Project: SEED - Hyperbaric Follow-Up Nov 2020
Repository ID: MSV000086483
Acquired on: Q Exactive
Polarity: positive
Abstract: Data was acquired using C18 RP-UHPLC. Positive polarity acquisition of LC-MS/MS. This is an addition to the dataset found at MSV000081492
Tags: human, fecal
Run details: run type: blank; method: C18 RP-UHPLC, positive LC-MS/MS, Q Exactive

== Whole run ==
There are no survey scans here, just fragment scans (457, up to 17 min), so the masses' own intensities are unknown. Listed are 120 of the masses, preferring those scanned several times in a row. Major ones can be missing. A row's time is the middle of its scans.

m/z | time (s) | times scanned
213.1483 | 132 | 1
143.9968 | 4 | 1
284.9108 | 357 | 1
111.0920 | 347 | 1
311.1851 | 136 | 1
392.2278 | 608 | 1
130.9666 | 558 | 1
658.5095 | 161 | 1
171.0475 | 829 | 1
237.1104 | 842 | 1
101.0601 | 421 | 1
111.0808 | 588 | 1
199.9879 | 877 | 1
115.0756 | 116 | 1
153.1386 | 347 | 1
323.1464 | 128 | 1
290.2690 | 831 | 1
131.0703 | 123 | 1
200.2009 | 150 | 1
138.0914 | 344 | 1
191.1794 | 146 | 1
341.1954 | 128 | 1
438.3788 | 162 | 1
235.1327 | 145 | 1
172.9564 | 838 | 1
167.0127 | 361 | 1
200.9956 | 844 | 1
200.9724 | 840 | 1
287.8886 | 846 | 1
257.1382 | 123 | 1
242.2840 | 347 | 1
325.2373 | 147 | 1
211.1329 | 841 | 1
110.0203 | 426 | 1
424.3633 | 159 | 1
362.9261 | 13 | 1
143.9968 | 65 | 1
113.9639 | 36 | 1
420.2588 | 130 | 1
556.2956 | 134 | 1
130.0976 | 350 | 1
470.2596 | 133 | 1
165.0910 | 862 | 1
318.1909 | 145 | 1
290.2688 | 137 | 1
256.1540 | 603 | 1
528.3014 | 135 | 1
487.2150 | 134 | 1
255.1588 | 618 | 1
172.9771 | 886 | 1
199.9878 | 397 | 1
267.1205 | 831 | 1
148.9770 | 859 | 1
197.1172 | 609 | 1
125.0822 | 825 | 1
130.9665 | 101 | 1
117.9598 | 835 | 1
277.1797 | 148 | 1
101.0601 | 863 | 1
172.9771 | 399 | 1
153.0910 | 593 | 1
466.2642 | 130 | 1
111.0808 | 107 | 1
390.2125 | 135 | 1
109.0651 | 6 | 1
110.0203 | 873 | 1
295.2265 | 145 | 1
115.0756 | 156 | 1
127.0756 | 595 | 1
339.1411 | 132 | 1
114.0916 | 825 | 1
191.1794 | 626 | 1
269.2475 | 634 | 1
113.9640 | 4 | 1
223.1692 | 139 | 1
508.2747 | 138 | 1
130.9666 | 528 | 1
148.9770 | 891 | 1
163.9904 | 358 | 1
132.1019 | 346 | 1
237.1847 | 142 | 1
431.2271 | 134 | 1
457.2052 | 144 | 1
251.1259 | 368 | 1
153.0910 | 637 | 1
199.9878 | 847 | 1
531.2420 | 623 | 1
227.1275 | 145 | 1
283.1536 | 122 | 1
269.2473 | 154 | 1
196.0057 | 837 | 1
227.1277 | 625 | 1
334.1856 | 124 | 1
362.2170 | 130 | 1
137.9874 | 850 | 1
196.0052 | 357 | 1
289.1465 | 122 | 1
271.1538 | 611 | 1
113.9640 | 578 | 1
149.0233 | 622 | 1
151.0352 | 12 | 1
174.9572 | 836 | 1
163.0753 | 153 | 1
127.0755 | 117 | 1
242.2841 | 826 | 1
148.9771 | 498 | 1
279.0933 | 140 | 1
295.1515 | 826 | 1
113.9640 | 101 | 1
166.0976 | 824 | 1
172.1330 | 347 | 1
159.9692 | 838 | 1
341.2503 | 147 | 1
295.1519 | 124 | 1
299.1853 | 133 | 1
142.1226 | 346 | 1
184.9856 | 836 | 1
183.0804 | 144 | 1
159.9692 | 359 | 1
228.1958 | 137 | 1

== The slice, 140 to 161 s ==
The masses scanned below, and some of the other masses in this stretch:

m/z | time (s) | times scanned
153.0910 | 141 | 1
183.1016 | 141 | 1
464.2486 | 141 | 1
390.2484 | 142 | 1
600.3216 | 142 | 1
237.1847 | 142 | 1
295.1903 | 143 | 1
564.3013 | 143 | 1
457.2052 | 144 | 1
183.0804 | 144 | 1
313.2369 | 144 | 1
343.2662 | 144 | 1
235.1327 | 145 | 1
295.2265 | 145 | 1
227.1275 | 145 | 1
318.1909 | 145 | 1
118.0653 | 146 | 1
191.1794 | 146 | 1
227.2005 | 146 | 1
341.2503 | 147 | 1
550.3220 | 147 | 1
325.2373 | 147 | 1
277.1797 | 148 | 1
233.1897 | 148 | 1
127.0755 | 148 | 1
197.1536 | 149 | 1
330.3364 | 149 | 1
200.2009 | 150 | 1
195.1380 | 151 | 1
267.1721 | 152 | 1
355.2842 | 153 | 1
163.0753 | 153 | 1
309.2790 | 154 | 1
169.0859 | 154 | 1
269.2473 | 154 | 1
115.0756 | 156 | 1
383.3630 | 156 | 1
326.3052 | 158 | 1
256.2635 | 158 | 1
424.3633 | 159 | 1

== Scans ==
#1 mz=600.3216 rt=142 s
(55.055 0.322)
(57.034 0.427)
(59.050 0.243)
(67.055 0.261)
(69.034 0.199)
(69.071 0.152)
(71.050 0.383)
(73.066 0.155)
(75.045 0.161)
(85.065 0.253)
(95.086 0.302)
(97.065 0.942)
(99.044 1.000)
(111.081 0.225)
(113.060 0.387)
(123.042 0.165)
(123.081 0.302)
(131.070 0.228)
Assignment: Low-mass fragments fit 131.070 C6H11O3+, 123.081 C8H11O+, 113.060 C6H9O2+, 111.081 C7H11O+, 99.044 C5H7O2+, 97.065 C6H9O+, 95.086 C7H11+, 85.065 C5H9O+, 75.045 C3H7O2+, 73.066 C4H9O+, 71.050 C4H7O+, 69.071 C5H9+.

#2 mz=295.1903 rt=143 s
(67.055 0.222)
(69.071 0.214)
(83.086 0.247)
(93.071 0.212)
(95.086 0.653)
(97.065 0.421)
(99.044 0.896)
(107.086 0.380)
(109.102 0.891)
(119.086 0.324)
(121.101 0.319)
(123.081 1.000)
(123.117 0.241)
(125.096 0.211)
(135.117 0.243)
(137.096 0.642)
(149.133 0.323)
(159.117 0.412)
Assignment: Composition C17H27O4+; not identified further.
Peaks:
  159.117 C12H15+
  149.133 C11H17+
  137.096 C9H13O+
  135.117 C10H15+
  125.096 C8H13O+
  123.117 C9H15+
  123.081 C8H11O+
  121.101 C9H13+
  119.086 C9H11+
  109.102 C8H13+
  107.086 C8H11+
  99.044 C5H7O2+
  97.065 C6H9O+
  95.086 C7H11+
  93.071 C7H9+
  83.086 C6H11+
  69.071 C5H9+
  67.055 C5H7+

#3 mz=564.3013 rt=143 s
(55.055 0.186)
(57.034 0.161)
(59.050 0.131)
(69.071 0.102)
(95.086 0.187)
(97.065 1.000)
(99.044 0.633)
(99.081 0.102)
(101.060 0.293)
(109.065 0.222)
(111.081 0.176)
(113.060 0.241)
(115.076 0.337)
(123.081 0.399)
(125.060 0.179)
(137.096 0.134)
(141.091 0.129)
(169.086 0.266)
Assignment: Formula candidates: C26H46NO12+ 0.74. If right, neutral C26H42O12, [M+NH4]+. If C26H46NO12+: fragment formulas: 169.086 C9H13O3+, 141.091 C8H13O2+, 137.096 C9H13O+, 125.060 C7H9O2+, 123.081 C8H11O+, 115.076 C6H11O2+, 113.060 C6H9O2+, 111.081 C7H11O+, 109.065 C7H9O+, 101.060 C5H9O2+, 99.081 C6H11O+, 99.044 C5H7O2+, 97.065 C6H9O+, 95.086 C7H11+, 69.071 C5H9+, 59.050 C3H7O+, 57.034 C3H5O+, 55.055 C4H7+.

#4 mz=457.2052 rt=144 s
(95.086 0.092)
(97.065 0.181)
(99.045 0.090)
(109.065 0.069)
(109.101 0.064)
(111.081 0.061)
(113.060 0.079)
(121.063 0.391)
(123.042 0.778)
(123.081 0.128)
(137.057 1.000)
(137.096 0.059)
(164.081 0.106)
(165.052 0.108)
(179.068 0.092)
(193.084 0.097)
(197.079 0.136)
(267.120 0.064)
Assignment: Low-mass fragments fit 137.096 C9H13O+, 123.081 C8H11O+, 113.060 C6H9O2+, 111.081 C7H11O+, 109.101 C8H13+, 109.065 C7H9O+, 99.045 C5H7O2+, 97.065 C6H9O+, 95.086 C7H11+. Formula candidates: C20H34NaO10+ 0.19.

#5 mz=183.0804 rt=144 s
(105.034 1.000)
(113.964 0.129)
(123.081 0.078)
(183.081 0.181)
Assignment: Tentatively Benzophenone, O=C(c1ccccc1)c1ccccc1 or a related isomer (C13H10O, [M+H]+). Likely class: Benzene and substituted derivatives.
Structure candidates for C13H10O [M+H]+, most likely first:
  Benzophenone, O=C(c1ccccc1)c1ccccc1 0.47
  something else 0.53
Peaks:
  183.081 C13H11O+ precursor
  105.034 C7H5O+ (loss of C6H6)

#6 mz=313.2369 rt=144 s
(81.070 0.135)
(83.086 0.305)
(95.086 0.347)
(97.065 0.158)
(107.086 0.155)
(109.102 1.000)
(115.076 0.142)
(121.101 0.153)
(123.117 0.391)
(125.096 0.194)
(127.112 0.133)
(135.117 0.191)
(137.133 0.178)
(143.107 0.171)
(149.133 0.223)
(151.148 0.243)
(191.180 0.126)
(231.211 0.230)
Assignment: Composition C18H33O4+; not identified further.
Peaks:
  231.211 C17H27+
  191.180 C14H23+
  151.148 C11H19+
  149.133 C11H17+
  143.107 C8H15O2+
  137.133 C10H17+
  135.117 C10H15+
  127.112 C8H15O+
  125.096 C8H13O+
  123.117 C9H15+
  121.101 C9H13+
  115.076 C6H11O2+
  109.102 C8H13+
  107.086 C8H11+
  97.065 C6H9O+
  95.086 C7H11+
  83.086 C6H11+
  81.070 C6H9+

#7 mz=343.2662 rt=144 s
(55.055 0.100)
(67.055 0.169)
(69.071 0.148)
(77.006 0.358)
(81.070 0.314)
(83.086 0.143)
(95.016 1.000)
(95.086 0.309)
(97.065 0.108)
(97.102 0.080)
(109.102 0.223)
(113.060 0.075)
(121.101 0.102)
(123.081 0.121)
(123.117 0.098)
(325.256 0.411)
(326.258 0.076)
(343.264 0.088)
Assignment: Ion formula probably C20H39O2S+.
Structure candidates for C20H38O2S [M+H]+, most likely first:
  CCCCCC=CCC=CCCCCCCCCS(=O)CCO (in silico) 0.16
  something else 0.84
Peaks:
  343.264 C20H39O2S+ precursor
  123.117 C9H15+
  123.081 C8H11O+
  121.101 C9H13+
  113.060 C6H9O2+
  109.102 C8H13+
  97.102 C7H13+
  97.065 C6H9O+
  95.086 C7H11+
  95.016 C2H7O2S+
  83.086 C6H11+
  81.070 C6H9+
  77.006 C2H5OS+
  69.071 C5H9+
  67.055 C5H7+
  55.055 C4H7+

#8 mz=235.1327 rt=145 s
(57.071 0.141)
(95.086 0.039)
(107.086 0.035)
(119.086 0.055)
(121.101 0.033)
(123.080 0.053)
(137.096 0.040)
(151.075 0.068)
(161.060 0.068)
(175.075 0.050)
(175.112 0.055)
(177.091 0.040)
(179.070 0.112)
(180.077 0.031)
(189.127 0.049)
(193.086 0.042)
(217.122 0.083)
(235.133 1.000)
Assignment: Composition C14H19O3+; not identified further.
Peaks:
  235.133 C14H19O3+ precursor
  217.122 C14H17O2+ (loss of H2O)
  193.086 C11H13O3+ (loss of C3H6)
  179.070 C10H11O3+ (loss of C4H8)
  177.091 C11H13O2+ (loss of C3H6O)
  175.112 C12H15O+ (loss of C2H4O2)
  175.075 C11H11O2+ (loss of C3H8O)
  161.060 C10H9O2+ (loss of C4H10O)
  151.075 C9H11O2+ (loss of C5H8O)
  137.096 C9H13O+ (loss of C5H6O2)
  123.080 C8H11O+
  121.101 C9H13+
  119.086 C9H11+
  107.086 C8H11+
  95.086 C7H11+
  57.071 C4H9+

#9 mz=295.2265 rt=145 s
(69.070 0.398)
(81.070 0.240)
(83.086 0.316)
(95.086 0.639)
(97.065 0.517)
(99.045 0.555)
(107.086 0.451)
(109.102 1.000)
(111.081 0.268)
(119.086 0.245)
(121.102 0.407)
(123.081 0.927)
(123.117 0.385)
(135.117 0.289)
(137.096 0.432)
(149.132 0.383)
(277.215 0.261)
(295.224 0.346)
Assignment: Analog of FA 18:4; mass difference +18.0106, +H2O. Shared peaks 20, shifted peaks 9. Ion formula C18H31O3+. The scaffold is a hypothesis.
Peaks:
  149.132 C11H17+
  137.096 C9H13O+
  135.117 C10H15+
  123.117 C9H15+
  123.081 C8H11O+
  121.102 C9H13+
  119.086 C9H11+
  111.081 C7H11O+
  109.102 C8H13+
  107.086 C8H11+
  99.045 C5H7O2+
  97.065 C6H9O+
  95.086 C7H11+
  83.086 C6H11+
  81.070 C6H9+
  69.070 C5H9+

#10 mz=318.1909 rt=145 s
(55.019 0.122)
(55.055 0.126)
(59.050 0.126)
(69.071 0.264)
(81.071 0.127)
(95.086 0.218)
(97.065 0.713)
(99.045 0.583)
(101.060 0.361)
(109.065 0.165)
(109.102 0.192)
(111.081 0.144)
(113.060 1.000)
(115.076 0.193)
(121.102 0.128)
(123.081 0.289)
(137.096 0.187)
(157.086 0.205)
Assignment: Ion C15H28NO6+, likely [M+NH4]+ of C15H24O6; structure open.
Peaks:
  157.086 C8H13O3+
  137.096 C9H13O+
  123.081 C8H11O+
  121.102 C9H13+
  115.076 C6H11O2+
  113.060 C6H9O2+
  111.081 C7H11O+
  109.102 C8H13+
  109.065 C7H9O+
  101.060 C5H9O2+
  99.045 C5H7O2+
  97.065 C6H9O+
  95.086 C7H11+
  81.071 C6H9+
  69.071 C5H9+
  59.050 C3H7O+
  55.055 C4H7+
  55.019 C3H3O+

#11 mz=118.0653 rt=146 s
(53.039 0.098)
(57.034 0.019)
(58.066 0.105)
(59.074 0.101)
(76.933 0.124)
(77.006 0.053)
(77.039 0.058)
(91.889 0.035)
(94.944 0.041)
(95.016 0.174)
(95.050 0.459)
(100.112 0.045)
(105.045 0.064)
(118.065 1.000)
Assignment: Composition C8H8N+; not identified further.

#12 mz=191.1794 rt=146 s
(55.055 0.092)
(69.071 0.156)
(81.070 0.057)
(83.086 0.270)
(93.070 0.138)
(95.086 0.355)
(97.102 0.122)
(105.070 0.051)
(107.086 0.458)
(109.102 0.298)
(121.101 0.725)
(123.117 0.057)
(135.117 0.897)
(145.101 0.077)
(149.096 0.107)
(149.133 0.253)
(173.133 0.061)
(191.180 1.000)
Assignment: Composition C14H23+; not identified further.
Peaks:
  191.180 C14H23+ precursor
  149.133 C11H17+ (loss of C3H6)
  135.117 C10H15+ (loss of C4H8)
  123.117 C9H15+ (loss of C5H8)
  121.101 C9H13+ (loss of C5H10)
  109.102 C8H13+ (loss of C6H10)
  107.086 C8H11+ (loss of C6H12)
  105.070 C8H9+ (loss of C6H14)
  97.102 C7H13+ (loss of C7H10)
  95.086 C7H11+ (loss of C7H12)
  93.070 C7H9+ (loss of C7H14)
  83.086 C6H11+
  81.070 C6H9+
  69.071 C5H9+
  55.055 C4H7+

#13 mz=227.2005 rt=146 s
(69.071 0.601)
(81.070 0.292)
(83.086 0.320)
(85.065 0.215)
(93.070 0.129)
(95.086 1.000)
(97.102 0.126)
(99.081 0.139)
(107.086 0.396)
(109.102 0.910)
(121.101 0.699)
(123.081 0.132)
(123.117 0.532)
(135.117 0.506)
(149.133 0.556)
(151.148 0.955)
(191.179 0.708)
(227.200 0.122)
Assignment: Ion C14H27O2+, likely [M+H]+ of C14H26O2; structure open.
Peaks:
  227.200 C14H27O2+ precursor
  191.179 C14H23+ (loss of 2 H2O)
  151.148 C11H19+ (loss of C3H8O2)
  149.133 C11H17+
  123.117 C9H15+
  123.081 C8H11O+
  121.101 C9H13+
  109.102 C8H13+
  107.086 C8H11+
  99.081 C6H11O+
  97.102 C7H13+
  95.086 C7H11+
  93.070 C7H9+
  85.065 C5H9O+
  83.086 C6H11+
  81.070 C6H9+
  69.071 C5H9+

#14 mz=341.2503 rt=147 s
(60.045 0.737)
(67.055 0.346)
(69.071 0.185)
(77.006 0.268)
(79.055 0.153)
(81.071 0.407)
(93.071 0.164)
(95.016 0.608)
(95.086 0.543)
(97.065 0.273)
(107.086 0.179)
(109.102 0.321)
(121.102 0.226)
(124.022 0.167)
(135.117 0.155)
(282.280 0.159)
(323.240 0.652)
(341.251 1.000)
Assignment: Mass differences fit H2O to 323.240. Low-mass fragments fit 135.117 C10H15+, 121.102 C9H13+, 109.102 C8H13+, 97.065 C6H9O+, 95.086 C7H11+, 93.071 C7H9+, 81.071 C6H9+.

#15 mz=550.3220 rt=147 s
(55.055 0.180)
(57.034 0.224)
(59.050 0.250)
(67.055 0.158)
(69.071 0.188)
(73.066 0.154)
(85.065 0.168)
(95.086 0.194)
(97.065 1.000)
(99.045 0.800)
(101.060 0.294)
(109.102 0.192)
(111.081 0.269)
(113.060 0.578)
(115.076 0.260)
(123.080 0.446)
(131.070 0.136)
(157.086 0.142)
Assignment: Formula candidates: C26H48NO11+ 0.58. If right, neutral C26H44O11, [M+NH4]+. If C26H48NO11+: assigned product ions: 157.086 C8H13O3+, 131.070 C6H11O3+, 123.080 C8H11O+, 115.076 C6H11O2+, 113.060 C6H9O2+, 111.081 C7H11O+, 109.102 C8H13+, 101.060 C5H9O2+, 99.045 C5H7O2+, 97.065 C6H9O+, 95.086 C7H11+, 85.065 C5H9O+, 73.066 C4H9O+, 69.071 C5H9+, 67.055 C5H7+, 59.050 C3H7O+, 57.034 C3H5O+, 55.055 C4H7+.

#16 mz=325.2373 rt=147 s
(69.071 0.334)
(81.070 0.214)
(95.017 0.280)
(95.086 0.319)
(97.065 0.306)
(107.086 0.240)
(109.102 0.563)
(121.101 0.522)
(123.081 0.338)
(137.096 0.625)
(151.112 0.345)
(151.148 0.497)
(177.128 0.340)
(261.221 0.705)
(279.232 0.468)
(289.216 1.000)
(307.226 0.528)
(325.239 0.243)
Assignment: Composition C19H33O4+; not identified further.
Peaks:
  325.239 C19H33O4+ precursor
  289.216 C19H29O2+ (loss of 2 H2O)
  279.232 C18H31O2+ (loss of CH2O2)
  261.221 C18H29O+ (loss of CH2O2 + H2O)
  177.128 C12H17O+
  151.148 C11H19+
  151.112 C10H15O+
  137.096 C9H13O+
  123.081 C8H11O+
  121.101 C9H13+
  109.102 C8H13+
  107.086 C8H11+
  97.065 C6H9O+
  95.086 C7H11+
  81.070 C6H9+
  69.071 C5H9+

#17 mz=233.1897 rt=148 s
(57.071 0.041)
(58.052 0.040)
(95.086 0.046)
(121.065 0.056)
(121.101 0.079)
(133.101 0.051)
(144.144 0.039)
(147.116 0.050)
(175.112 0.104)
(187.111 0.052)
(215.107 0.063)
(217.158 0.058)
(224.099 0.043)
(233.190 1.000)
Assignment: Ion formula probably C16H25O+. This spectrum alone may not be enough to confirm it.
Structure candidates for C16H24O [M+H]+, most likely first:
  1-(3,5-ditert-butylphenyl)ethanone, CC(=O)c1cc(C(C)(C)C)cc(C(C)(C)C)c1 0.22
  something else 0.78
Peaks:
  233.190 C16H25O+ precursor
  175.112 C12H15O+ (loss of C4H10)
  147.116 C11H15+ (loss of C5H10O)
  133.101 C10H13+
  121.101 C9H13+
  121.065 C8H9O+
  95.086 C7H11+
  57.071 C4H9+

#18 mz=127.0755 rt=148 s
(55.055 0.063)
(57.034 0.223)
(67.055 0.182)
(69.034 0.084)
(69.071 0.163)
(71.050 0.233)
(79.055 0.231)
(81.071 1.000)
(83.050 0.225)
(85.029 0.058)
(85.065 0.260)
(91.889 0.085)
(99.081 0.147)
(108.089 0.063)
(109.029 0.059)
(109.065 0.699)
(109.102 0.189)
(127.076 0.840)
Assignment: Ion C7H11O2+, likely [M+H]+ of C7H10O2; structure open.
Peaks:
  127.076 C7H11O2+ precursor
  109.065 C7H9O+ (loss of H2O)
  99.081 C6H11O+ (loss of CO)
  85.065 C5H9O+ (loss of C2H2O)
  85.029 C4H5O2+ (loss of C3H6)
  83.050 C5H7O+ (loss of C2H4O)
  81.071 C6H9+ (loss of CH2O2)
  79.055 C6H7+ (loss of CH4O2)
  71.050 C4H7O+ (loss of C3H4O)
  69.071 C5H9+ (loss of C2H2O2)
  69.034 C4H5O+ (loss of C3H6O)
  67.055 C5H7+ (loss of C2H4O2)
  57.034 C3H5O+ (loss of C4H6O)
  55.055 C4H7+ (loss of C3H4O2)

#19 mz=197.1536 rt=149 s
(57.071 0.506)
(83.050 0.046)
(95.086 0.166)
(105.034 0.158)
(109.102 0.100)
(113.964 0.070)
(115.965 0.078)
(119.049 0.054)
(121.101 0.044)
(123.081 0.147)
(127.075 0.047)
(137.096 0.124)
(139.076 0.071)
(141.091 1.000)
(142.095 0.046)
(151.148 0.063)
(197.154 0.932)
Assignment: Ion C12H21O2+, likely [M+H]+ of C12H20O2; structure open.
Peaks:
  197.154 C12H21O2+ precursor
  151.148 C11H19+ (loss of CH2O2)
  141.091 C8H13O2+ (loss of C4H8)
  139.076 C8H11O2+ (loss of C4H10)
  137.096 C9H13O+ (loss of C3H8O)
  127.075 C7H11O2+ (loss of C5H10)
  123.081 C8H11O+ (loss of C4H10O)
  121.101 C9H13+ (loss of C3H8O2)
  109.102 C8H13+ (loss of C4H8O2)
  95.086 C7H11+
  83.050 C5H7O+
  57.071 C4H9+

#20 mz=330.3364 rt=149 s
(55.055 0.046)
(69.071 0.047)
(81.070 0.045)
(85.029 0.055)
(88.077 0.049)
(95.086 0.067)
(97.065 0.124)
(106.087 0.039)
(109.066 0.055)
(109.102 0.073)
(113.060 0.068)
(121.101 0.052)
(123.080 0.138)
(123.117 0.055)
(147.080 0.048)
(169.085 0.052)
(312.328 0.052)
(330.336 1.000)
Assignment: Ion formula probably C20H44NO2+. This ion alone may not settle the call.
Peaks:
  330.336 C20H44NO2+ precursor
  312.328 C20H42NO+ (loss of H2O)
  123.117 C9H15+
  121.101 C9H13+
  109.102 C8H13+
  106.087 C4H12NO2+
  97.065 C6H9O+
  95.086 C7H11+
  88.077 C4H10NO+
  81.070 C6H9+
  69.071 C5H9+
  55.055 C4H7+

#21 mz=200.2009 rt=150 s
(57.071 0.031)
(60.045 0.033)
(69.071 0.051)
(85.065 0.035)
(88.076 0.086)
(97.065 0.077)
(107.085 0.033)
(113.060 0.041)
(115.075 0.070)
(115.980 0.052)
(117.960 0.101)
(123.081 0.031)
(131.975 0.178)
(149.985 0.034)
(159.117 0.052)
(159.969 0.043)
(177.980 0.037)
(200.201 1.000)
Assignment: Ion C12H26NO+, likely [M+H]+ of C12H25NO; structure open.

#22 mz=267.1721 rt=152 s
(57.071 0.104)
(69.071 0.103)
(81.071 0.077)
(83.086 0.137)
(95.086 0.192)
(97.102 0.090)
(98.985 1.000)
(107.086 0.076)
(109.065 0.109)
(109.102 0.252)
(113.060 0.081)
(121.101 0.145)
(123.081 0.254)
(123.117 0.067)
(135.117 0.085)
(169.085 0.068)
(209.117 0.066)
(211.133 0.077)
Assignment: Ion C12H28O4P+, likely [M+H]+ of C12H27O4P; structure open.
Structure candidates for C12H27O4P [M+H]+, most likely first:
  Tributyl phosphate, CCCCOP(=O)(OCCCC)OCCCC 0.16
  Dodecyl dihydrogen phosphate, CCCCCCCCCCCCOP(=O)(O)O 0.08
  Triisobutyl phosphate, CC(C)COP(=O)(OCC(C)C)OCC(C)C 0.03
  something else 0.73
Peaks:
  135.117 C10H15+
  123.117 C9H15+
  123.081 C8H11O+
  121.101 C9H13+
  109.102 C8H13+
  109.065 C7H9O+
  107.086 C8H11+
  98.985 H4O4P+
  97.102 C7H13+
  95.086 C7H11+
  83.086 C6H11+
  81.071 C6H9+
  69.071 C5H9+
  57.071 C4H9+

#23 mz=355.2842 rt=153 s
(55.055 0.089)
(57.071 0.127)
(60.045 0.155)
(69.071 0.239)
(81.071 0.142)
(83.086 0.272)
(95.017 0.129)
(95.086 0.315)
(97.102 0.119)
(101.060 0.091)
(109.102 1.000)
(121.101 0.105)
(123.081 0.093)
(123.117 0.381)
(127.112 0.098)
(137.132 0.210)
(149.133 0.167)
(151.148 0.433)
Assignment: Ion C21H39O4+, likely [M+H]+ of C21H38O4; structure open.
Peaks:
  151.148 C11H19+
  149.133 C11H17+
  137.132 C10H17+
  127.112 C8H15O+
  123.117 C9H15+
  123.081 C8H11O+
  121.101 C9H13+
  109.102 C8H13+
  101.060 C5H9O2+
  97.102 C7H13+
  95.086 C7H11+
  83.086 C6H11+
  81.071 C6H9+
  69.071 C5H9+
  57.071 C4H9+
  55.055 C4H7+

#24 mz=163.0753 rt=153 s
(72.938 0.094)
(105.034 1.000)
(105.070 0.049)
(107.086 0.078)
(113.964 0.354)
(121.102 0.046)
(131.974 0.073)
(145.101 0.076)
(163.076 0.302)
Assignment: Composition C10H11O2+; not identified further.
Peaks:
  163.076 C10H11O2+ precursor
  107.086 C8H11+ (loss of C2O2)
  105.070 C8H9+ (loss of C2H2O2)
  105.034 C7H5O+ (loss of C3H6O)

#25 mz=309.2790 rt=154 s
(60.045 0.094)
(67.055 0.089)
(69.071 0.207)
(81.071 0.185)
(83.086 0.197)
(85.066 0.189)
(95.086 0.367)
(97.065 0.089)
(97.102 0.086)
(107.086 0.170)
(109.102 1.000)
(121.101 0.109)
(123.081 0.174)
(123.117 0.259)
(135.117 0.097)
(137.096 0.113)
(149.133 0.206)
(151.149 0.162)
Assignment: Ion C20H37O2+, likely [M+H]+ of C20H36O2; structure open.
Peaks:
  151.149 C11H19+
  149.133 C11H17+
  137.096 C9H13O+
  135.117 C10H15+
  123.117 C9H15+
  123.081 C8H11O+
  121.101 C9H13+
  109.102 C8H13+
  107.086 C8H11+
  97.102 C7H13+
  97.065 C6H9O+
  95.086 C7H11+
  85.066 C5H9O+
  83.086 C6H11+
  81.071 C6H9+
  69.071 C5H9+
  67.055 C5H7+

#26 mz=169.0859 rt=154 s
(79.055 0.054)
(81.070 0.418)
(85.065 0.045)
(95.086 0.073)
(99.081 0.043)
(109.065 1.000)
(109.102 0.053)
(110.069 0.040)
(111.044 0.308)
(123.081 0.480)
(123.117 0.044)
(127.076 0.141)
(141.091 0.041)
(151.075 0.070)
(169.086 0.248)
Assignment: Ion C9H13O3+, likely [M+H]+ of C9H12O3; structure open.
Structure candidates for C9H12O3 [M+H]+, most likely first:
  3-methyl-2-(3-oxobutyl)-2H-furan-5-one, CC(=O)CCC1OC(=O)C=C1C 0.04
  3,5-dimethyl-5-(2-oxopropyl)furan-2-one, CC(=O)CC1(C)C=C(C)C(=O)O1 0.04
  CC(=O)CCC1=C(C)COC1=O (in silico) 0.04
  something else 0.88
Peaks:
  169.086 C9H13O3+ precursor
  151.075 C9H11O2+ (loss of H2O)
  141.091 C8H13O2+ (loss of CO)
  127.076 C7H11O2+ (loss of C2H2O)
  123.081 C8H11O+ (loss of CH2O2)
  111.044 C6H7O2+ (loss of C3H6O)
  109.065 C7H9O+ (loss of C2H4O2)
  99.081 C6H11O+ (loss of C3H2O2)
  95.086 C7H11+ (loss of C2H2O3)
  85.065 C5H9O+ (loss of C4H4O2)
  81.070 C6H9+ (loss of C3H4O3)
  79.055 C6H7+ (loss of C3H6O3)

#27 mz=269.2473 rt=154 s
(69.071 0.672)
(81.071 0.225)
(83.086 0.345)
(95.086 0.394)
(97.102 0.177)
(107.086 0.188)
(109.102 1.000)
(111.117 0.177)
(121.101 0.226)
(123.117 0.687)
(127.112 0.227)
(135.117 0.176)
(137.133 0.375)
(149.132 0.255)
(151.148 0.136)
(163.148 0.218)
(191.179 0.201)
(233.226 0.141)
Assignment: Ion C17H33O2+, likely [M+H]+ of C17H32O2; structure open.
Structure candidates for C17H32O2 [M+H]+, most likely first:
  CC(O)CC1C(C)(O)CCC2C(C)(C)CCCC21C 0.16
  something else 0.84
Peaks:
  233.226 C17H29+ (loss of 2 H2O)
  191.179 C14H23+
  151.148 C11H19+
  137.133 C10H17+
  135.117 C10H15+
  127.112 C8H15O+
  123.117 C9H15+
  121.101 C9H13+
  111.117 C8H15+
  109.102 C8H13+
  107.086 C8H11+
  97.102 C7H13+
  95.086 C7H11+
  83.086 C6H11+
  81.071 C6H9+
  69.071 C5H9+

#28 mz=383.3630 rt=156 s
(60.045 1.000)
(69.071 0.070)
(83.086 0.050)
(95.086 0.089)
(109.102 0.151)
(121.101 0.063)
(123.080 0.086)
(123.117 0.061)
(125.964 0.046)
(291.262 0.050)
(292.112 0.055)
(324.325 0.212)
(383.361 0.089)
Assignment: Low-mass fragments fit 123.117 C9H15+, 123.080 C8H11O+, 121.101 C9H13+, 109.102 C8H13+, 95.086 C7H11+, 83.086 C6H11+.

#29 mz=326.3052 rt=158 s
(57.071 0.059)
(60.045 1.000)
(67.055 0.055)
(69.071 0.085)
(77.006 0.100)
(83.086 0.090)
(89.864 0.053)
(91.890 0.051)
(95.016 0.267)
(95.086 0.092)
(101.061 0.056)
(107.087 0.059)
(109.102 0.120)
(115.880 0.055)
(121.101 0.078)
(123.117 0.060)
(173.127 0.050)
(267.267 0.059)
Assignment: Elutes with scan 25, and together they fit one molecule, C20H36O2, as [M+H]+ there and [M+NH4]+ here. The ion is then C20H40NO2+.
Peaks:
  123.117 C9H15+
  121.101 C9H13+
  109.102 C8H13+
  101.061 C5H9O2+
  95.086 C7H11+
  83.086 C6H11+
  69.071 C5H9+
  67.055 C5H7+
  57.071 C4H9+

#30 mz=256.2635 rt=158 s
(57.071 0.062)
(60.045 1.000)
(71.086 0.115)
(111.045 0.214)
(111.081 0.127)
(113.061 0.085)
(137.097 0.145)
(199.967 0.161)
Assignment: Ion C16H34NO+, likely [M+H]+ of C16H33NO; structure open.
Structure candidates for C16H33NO [M+H]+, most likely first:
  N-tetradecylacetamide, CCCCCCCCCCCCCCNC(C)=O 0.49
  N-(12-methyltridecyl)acetamide, CC(=O)NCCCCCCCCCCCC(C)C 0.03
  something else 0.48
Peaks:
  111.081 C7H11O+
  71.086 C5H11+
  60.045 C2H6NO+
  57.071 C4H9+

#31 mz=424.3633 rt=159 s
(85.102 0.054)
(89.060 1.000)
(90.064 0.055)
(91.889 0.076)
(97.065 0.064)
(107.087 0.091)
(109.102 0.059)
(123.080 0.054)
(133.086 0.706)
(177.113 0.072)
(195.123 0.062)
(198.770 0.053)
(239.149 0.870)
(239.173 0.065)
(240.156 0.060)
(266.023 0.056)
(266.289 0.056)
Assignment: [M+NH4]+ of C22H46O6; probably Laureth-5, CCCCCCCCCCCCOCCOCCOCCOCCOCCO or a near isomer. Likely class: Organooxygen compounds.
Structure candidates for C22H46O6 [M+NH4]+, most likely first:
  Laureth-5, CCCCCCCCCCCCOCCOCCOCCOCCOCCO 0.48
  CCCCCCCCCCC(C)OCCOCCOCCOCCOCCO 0.17
  CCCCCCCCCC(CC)OCCOCCOCCOCCOCCO 0.09
  CCCCCCCC(CCCC)OCCOCCOCCOCCOCCO 0.04
  something else 0.22
Peaks:
  239.149 C10H23O6+
  195.123 C8H19O5+
  123.080 C8H11O+
  109.102 C8H13+
  107.087 C8H11+
  97.065 C6H9O+
  85.102 C6H13+

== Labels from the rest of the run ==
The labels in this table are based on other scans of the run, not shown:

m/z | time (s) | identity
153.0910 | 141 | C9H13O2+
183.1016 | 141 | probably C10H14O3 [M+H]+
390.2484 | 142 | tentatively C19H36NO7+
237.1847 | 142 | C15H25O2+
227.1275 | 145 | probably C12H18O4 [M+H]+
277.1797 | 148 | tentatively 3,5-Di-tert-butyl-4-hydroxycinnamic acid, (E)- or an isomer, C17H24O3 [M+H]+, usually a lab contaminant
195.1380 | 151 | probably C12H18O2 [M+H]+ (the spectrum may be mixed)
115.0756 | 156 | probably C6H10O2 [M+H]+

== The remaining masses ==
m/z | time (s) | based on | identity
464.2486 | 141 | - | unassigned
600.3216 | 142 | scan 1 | unassigned
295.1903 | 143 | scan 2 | C17H27O4+
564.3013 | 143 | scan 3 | unassigned
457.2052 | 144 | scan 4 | unassigned
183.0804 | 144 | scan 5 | tentatively Benzophenone or an isomer, C13H10O [M+H]+, usually a lab contaminant
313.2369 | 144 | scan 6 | C18H33O4+
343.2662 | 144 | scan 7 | tentatively C20H39O2S+
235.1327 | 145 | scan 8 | C14H19O3+
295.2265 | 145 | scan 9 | C18H31O3+
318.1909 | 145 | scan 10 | probably C15H24O6 [M+NH4]+
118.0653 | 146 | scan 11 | probably C8H8N+
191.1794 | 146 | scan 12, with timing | probably [M+H-2H2O]+ of the molecule that gives 227.2005 (C14H26O2)
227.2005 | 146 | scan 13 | probably C14H26O2 [M+H]+
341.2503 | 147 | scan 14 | unassigned
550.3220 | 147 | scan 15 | unassigned
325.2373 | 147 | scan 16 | C19H33O4+
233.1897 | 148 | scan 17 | tentatively C16H25O+
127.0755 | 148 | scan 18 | probably C7H10O2 [M+H]+
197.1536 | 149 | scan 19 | probably C12H20O2 [M+H]+
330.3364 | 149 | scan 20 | tentatively C20H44NO2+
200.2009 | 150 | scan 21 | probably C12H25NO [M+H]+
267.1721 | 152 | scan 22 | probably C12H27O4P [M+H]+
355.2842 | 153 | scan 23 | probably C21H38O4 [M+H]+
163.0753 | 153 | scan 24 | C10H11O2+
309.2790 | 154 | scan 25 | probably C20H36O2 [M+H]+
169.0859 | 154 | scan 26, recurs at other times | probably C9H12O3 [M+H]+ (perhaps background, or a peak's tail)
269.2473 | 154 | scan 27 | probably C17H32O2 [M+H]+
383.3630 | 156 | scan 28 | unassigned
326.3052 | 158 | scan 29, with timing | probably [M+NH4]+ of the molecule that gives 309.2790 (C20H36O2)
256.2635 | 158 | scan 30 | probably C16H33NO [M+H]+
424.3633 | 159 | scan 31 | likely Laureth-5 or an isomer, C22H46O6 [M+NH4]+, usually a lab contaminant

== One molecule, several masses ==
- At 146 s, 2 masses probably come from one molecule, C14H26O2: 227.2005 [M+H]+ and 191.1794 [M+H-2H2O]+.
- At 154 s, 2 masses probably come from one molecule, C20H36O2: 309.2790 [M+H]+ and 326.3052 [M+NH4]+.